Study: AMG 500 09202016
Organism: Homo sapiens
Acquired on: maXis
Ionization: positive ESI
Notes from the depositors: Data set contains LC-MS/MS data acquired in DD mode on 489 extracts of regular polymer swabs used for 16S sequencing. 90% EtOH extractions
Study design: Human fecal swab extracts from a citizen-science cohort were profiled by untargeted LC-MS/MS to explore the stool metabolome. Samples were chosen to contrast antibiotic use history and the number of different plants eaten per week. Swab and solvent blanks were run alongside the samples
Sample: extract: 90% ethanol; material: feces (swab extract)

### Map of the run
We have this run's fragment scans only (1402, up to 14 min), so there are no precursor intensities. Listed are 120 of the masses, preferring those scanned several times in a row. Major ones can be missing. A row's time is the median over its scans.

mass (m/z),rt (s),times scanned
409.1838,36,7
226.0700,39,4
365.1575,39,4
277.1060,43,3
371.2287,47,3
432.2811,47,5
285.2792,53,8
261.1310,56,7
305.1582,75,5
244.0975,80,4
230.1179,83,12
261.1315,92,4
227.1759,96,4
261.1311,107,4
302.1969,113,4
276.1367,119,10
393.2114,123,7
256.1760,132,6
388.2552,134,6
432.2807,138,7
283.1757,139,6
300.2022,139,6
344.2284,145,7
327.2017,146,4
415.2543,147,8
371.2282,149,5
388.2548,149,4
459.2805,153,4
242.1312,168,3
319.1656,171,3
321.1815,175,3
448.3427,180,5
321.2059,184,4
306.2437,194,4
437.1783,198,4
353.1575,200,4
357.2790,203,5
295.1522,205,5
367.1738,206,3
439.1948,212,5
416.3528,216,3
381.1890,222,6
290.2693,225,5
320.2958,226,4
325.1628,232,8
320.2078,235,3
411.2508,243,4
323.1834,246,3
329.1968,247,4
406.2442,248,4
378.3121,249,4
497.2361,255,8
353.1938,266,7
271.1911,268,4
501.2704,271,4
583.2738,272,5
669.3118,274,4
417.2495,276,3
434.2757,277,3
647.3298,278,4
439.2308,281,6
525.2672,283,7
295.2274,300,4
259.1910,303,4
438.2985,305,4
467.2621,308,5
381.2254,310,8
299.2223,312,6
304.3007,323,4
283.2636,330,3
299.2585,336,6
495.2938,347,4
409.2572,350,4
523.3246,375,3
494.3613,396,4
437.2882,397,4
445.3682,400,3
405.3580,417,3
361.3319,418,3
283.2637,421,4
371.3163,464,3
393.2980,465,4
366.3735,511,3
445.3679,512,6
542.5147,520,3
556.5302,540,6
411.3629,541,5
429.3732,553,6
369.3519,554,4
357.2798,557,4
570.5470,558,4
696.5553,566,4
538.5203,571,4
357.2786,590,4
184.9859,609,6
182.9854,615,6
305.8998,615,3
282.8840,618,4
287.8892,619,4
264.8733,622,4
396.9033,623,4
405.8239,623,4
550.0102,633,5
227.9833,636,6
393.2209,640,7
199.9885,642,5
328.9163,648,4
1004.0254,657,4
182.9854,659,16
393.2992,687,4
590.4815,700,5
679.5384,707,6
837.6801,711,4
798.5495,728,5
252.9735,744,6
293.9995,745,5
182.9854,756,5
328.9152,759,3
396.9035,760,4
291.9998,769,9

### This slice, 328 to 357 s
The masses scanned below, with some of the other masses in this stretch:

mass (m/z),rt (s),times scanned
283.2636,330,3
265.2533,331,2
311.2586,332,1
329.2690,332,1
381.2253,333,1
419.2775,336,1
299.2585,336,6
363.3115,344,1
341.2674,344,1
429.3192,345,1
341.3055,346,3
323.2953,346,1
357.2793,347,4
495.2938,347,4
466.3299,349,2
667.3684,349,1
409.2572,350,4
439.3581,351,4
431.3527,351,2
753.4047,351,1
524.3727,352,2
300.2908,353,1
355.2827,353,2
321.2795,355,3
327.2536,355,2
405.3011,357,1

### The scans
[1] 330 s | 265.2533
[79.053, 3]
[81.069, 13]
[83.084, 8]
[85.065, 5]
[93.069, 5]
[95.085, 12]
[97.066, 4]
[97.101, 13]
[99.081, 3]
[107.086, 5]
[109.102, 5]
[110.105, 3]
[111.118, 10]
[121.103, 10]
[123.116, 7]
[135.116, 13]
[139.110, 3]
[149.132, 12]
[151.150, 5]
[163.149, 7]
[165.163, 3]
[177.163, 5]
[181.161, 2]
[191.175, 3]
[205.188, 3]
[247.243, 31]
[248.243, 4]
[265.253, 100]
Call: The ion is C18H33O+.
Peak assignments:
265.253 precursor
177.163 C13H21+ (loss of C5H12O)
165.163 C12H21+
163.149 C12H19+
149.132 C11H17+
135.116 C10H15+
111.118 C8H15+
109.102 C8H13+
107.086 C8H11+
99.081 C6H11O+
97.101 C7H13+
95.085 C7H11+
93.069 C7H9+
85.065 C5H9O+
81.069 C6H9+
79.053 C6H7+

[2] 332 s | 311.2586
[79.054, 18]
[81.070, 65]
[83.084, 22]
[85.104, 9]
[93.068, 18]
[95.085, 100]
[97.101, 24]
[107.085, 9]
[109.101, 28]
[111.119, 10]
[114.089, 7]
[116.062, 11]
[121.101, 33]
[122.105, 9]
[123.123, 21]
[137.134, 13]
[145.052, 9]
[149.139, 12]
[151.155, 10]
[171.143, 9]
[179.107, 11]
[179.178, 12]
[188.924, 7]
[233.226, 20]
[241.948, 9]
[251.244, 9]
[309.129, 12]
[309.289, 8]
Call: The ion is C19H35O3+.
Peak assignments:
233.226 C17H29+ (loss of C2H6O3)
121.101 C9H13+
116.062 C9H8+•
109.101 C8H13+
107.085 C8H11+
97.101 C7H13+
95.085 C7H11+
81.070 C6H9+
79.054 C6H7+

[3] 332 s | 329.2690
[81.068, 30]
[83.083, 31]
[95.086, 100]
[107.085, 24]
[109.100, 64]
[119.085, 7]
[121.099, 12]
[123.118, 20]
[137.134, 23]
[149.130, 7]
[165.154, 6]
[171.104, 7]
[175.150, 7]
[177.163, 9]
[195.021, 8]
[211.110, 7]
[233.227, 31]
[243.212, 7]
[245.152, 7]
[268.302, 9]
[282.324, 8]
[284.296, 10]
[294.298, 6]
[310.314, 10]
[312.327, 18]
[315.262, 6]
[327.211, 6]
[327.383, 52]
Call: The ion is C19H37O4+.
Chance of each structure for C19H36O4 [M+H]+:
Avocadene 1-acetate, C=CCCCCCCCCCCCC(O)CC(O)COC(C)=O (0.10)
other (0.90)
Peak assignments:
233.227 C17H29+
119.085 C9H11+
109.100 C8H13+
107.085 C8H11+
95.086 C7H11+

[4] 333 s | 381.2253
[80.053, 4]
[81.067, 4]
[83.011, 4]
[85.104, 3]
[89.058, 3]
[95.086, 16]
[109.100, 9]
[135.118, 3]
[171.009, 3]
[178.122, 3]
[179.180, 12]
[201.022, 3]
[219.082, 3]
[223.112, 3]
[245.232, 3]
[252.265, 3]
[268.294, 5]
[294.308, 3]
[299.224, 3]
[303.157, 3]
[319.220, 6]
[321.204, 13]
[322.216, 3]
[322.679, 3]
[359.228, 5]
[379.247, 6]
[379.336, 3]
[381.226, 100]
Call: Best ion formula, uncertain: C19H34NaO6+.

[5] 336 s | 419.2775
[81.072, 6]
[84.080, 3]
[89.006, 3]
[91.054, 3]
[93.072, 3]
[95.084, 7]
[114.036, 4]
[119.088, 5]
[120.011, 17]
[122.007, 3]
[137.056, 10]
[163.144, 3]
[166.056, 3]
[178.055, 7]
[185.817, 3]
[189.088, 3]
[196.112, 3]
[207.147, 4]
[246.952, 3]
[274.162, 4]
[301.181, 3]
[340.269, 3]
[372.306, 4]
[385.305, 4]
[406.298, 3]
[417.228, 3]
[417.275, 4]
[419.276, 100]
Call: Small ions: 163.144 C7H19N2O2+, 91.054 C7H7+, 84.080 C5H10N+. Often a marker: 91.054 (benzyl or tropylium), 84.080 (lysine or pipecolate immonium); isomers are possible.

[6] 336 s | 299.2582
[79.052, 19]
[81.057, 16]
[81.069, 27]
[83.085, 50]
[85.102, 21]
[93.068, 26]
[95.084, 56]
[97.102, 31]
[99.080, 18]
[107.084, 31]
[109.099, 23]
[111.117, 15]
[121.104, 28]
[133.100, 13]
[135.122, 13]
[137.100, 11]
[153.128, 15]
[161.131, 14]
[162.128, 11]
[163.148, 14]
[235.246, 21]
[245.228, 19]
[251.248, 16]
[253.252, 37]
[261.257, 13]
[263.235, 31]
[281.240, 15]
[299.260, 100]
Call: The ion is C18H35O3+.

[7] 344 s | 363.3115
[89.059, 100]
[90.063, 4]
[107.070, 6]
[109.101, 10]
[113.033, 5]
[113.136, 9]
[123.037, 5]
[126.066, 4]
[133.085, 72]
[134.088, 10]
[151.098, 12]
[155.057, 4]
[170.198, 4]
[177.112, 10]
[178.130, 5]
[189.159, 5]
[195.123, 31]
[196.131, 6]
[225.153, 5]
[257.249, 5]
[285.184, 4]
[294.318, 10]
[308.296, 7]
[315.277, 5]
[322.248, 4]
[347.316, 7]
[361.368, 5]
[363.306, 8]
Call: Tentatively 3,6,9,12-Tetraoxatetracosan-1-ol, CCCCCCCCCCCCOCCOCCOCCOCCO or a related isomer (C20H42O5, [M+H]+). Likely class: Organooxygen compounds.
Chance of each structure for C20H42O5 [M+H]+:
3,6,9,12-Tetraoxatetracosan-1-ol, CCCCCCCCCCCCOCCOCCOCCOCCO (0.39)
other (0.61)
Peak assignments:
363.306 precursor
195.123 C8H19O5+
109.101 C8H13+
107.070 C4H11O3+

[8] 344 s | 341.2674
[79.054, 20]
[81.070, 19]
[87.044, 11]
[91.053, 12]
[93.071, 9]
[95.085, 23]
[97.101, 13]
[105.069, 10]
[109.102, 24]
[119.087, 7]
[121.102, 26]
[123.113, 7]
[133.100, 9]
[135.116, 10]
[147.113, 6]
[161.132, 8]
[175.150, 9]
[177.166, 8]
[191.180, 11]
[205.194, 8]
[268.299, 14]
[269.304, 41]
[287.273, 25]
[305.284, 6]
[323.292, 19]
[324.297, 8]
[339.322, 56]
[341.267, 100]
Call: Small ions: 135.116 C10H15+, 109.102 C8H13+, 97.101 C7H13+, 87.044 C4H7O2+, 81.070 C6H9+, 79.054 C6H7+.

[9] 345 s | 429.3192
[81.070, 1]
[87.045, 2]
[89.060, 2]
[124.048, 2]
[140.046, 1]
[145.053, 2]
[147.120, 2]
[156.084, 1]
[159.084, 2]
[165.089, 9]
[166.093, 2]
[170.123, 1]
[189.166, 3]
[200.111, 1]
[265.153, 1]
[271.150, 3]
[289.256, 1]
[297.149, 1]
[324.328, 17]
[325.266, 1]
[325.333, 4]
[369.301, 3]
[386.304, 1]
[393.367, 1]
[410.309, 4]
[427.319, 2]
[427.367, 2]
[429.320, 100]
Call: Small ions: 140.046 C5H6N3O2+, 89.060 C4H9O2+, 81.070 C6H9+.

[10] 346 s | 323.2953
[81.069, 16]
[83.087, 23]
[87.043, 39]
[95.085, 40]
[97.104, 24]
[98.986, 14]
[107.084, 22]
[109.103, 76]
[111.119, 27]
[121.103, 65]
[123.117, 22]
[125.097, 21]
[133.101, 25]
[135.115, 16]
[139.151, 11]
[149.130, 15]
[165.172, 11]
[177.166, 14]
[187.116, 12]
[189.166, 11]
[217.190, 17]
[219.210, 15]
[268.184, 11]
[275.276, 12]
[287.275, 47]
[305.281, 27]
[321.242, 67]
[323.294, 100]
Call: The ion is C21H39O2+. This scan alone may not settle the call.

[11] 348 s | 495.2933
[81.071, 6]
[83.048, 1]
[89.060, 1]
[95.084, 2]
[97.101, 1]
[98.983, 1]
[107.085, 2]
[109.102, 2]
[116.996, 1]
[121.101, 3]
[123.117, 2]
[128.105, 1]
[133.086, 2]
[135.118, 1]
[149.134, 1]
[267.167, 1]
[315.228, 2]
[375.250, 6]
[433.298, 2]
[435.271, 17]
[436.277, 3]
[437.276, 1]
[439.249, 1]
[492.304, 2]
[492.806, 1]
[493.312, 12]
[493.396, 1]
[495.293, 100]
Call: The ion is C25H44NaO8+.
Peak assignments:
495.293 precursor
435.271 C23H40NaO6+ (loss of C2H4O2)
375.250 C21H36NaO4+
315.228 C19H32NaO2+
133.086 C6H13O3+
123.117 C9H15+
121.101 C9H13+
107.085 C8H11+
97.101 C7H13+
89.060 C4H9O2+
81.071 C6H9+

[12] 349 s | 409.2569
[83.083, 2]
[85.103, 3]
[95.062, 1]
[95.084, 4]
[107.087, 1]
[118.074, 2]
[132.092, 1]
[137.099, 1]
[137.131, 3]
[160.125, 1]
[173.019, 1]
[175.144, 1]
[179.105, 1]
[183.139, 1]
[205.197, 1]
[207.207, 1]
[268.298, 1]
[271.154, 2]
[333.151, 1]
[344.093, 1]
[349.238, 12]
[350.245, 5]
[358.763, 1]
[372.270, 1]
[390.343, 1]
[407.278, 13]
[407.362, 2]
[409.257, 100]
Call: Best ion formula, uncertain: C21H38NaO6+. This scan alone may not settle the call.

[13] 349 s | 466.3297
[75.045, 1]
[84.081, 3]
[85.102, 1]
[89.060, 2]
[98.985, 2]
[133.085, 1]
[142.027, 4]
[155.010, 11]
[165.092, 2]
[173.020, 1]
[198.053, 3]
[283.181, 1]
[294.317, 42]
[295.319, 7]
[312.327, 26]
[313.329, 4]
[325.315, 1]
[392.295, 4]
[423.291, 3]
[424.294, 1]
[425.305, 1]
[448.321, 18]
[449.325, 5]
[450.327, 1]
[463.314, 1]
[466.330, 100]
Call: The ion is C23H49NO6P+.

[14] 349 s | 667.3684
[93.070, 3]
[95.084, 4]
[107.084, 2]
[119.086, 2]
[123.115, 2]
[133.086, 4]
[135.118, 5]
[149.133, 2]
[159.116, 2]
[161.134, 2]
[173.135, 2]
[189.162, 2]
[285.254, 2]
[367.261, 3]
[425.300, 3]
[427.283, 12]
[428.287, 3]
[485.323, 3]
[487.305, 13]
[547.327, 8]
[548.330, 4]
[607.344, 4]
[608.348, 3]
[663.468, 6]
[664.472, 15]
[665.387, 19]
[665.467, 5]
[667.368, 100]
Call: Precursor loses C6H12O6 to 487.305. Small ions: 133.086 C6H13O3+, 93.070 C7H9+. Often a marker: 133.086 (polyethylene glycol unit); isomers are possible.

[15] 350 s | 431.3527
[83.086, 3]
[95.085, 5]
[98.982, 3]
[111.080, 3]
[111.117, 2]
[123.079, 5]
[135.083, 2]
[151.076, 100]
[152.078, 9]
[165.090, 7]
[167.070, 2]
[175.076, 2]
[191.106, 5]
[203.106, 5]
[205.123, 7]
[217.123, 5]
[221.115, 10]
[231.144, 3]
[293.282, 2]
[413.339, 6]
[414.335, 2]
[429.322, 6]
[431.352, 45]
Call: Best ion formula, uncertain: C28H47O3+. This scan alone may not settle the call.
Peak assignments:
431.352 precursor
217.123 C14H17O2+
205.123 C13H17O2+
203.106 C13H15O2+
165.090 C10H13O2+
151.076 C9H11O2+
95.085 C7H11+

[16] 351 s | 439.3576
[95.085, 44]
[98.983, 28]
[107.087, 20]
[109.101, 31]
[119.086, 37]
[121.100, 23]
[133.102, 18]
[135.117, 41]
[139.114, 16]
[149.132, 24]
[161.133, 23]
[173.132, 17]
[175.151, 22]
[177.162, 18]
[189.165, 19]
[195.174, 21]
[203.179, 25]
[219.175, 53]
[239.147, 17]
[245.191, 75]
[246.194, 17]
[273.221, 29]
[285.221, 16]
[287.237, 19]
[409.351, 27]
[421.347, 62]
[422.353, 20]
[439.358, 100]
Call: The ion is C30H47O2+.
Peak assignments:
439.358 precursor
421.347 C30H45O+ (loss of H2O)
287.237 C20H31O+
285.221 C20H29O+
273.221 C19H29O+
245.191 C17H25O+
219.175 C15H23O+
203.179 C15H23+
195.174 C13H23O+
189.165 C14H21+
173.132 C13H17+
161.133 C12H17+
149.132 C11H17+
135.117 C10H15+
133.102 C10H13+
119.086 C9H11+
109.101 C8H13+
95.085 C7H11+

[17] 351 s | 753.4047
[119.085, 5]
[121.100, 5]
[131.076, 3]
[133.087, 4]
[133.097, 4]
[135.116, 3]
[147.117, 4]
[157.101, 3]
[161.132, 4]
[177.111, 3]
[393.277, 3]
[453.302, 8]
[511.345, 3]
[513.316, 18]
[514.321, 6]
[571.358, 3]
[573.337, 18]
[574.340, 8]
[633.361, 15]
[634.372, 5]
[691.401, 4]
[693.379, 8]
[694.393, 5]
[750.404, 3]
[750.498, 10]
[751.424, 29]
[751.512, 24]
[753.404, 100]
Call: Small ions: 161.132 C12H17+, 157.101 C12H13+, 147.117 C11H15+, 135.116 C10H15+, 133.097 C5H13N2O2+, 119.085 C9H11+.

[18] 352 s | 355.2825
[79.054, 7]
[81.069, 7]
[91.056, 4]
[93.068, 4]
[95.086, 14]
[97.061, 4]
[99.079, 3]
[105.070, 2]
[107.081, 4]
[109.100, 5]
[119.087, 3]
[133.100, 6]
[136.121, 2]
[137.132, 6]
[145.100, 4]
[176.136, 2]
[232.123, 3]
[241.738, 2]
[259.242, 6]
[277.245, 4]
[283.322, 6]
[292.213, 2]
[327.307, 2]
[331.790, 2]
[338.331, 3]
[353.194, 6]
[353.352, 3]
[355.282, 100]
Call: The ion is C19H40NaO4+. Another ion of the same compound would help confirm this.

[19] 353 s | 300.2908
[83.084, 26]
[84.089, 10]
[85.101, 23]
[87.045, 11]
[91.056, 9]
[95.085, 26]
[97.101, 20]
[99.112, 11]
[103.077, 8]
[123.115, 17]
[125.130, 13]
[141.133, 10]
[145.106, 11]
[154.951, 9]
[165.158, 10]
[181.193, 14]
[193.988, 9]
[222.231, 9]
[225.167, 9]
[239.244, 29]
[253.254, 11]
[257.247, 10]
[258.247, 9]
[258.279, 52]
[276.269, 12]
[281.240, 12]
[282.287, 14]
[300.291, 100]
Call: Best ion formula, uncertain: C18H38NO2+.

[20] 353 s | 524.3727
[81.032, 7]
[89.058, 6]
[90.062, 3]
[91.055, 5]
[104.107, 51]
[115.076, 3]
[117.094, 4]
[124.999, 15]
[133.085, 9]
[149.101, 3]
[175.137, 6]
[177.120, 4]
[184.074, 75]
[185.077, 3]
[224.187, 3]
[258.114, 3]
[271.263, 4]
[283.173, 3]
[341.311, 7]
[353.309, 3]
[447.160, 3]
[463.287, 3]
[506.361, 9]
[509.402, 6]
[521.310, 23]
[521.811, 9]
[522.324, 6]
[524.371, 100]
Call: LPC 18:0, C26H54NO7P, [M+H]+; lysophosphatidylcholine by its class-specific fragments.
Peak assignments:
524.371 precursor
506.361 C26H53NO6P+ (loss of H2O)
271.263 C17H35O2+
184.074 C5H15NO4P+
124.999 C2H6O4P+
104.107 C5H14NO+
91.055 C7H7+

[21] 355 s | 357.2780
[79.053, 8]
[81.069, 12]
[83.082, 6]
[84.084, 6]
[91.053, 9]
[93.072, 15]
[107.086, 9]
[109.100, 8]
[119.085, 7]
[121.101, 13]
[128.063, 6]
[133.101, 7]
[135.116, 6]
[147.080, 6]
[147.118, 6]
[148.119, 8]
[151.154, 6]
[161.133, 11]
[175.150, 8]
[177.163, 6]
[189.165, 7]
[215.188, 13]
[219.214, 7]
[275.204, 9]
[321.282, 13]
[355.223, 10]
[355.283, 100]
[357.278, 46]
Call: Best ion formula, uncertain: C24H37O2+. This scan alone may not settle the call.

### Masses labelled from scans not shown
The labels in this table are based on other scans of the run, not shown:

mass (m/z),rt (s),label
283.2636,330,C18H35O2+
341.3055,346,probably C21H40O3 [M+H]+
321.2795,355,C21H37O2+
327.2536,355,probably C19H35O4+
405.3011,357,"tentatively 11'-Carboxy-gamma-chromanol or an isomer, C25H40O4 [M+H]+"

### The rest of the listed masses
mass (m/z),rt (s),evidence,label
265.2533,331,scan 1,C18H33O+
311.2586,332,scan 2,C19H35O3+
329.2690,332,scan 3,C19H37O4+
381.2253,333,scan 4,tentatively C19H34NaO6+
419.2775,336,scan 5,unlabelled
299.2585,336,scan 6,probably C18H35O3+
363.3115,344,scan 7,"tentatively 3,6,9,12-Tetraoxatetracosan-1-ol or an isomer, C20H42O5 [M+H]+, usually a lab contaminant"
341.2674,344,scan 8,unlabelled
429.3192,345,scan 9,unlabelled
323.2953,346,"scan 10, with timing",probably [M+H-H2O]+ of the molecule that gives 341.3055 (C21H40O3)
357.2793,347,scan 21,tentatively C24H37O2+
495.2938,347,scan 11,C25H44NaO8+
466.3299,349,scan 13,probably C23H49NO6P+
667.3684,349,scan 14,unlabelled
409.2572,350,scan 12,tentatively C21H38NaO6+
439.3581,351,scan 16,C30H47O2+
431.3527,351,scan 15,tentatively C28H47O3+
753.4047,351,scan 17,unlabelled
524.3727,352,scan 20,"LPC 18:0, C26H54NO7P [M+H]+"
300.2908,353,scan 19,tentatively C18H38NO2+
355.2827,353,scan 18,probably C19H40NaO4+

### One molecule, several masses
- At 346 s, 2 masses probably come from one molecule, C21H40O3: 341.3055 [M+H]+ and 323.2953 [M+H-H2O]+.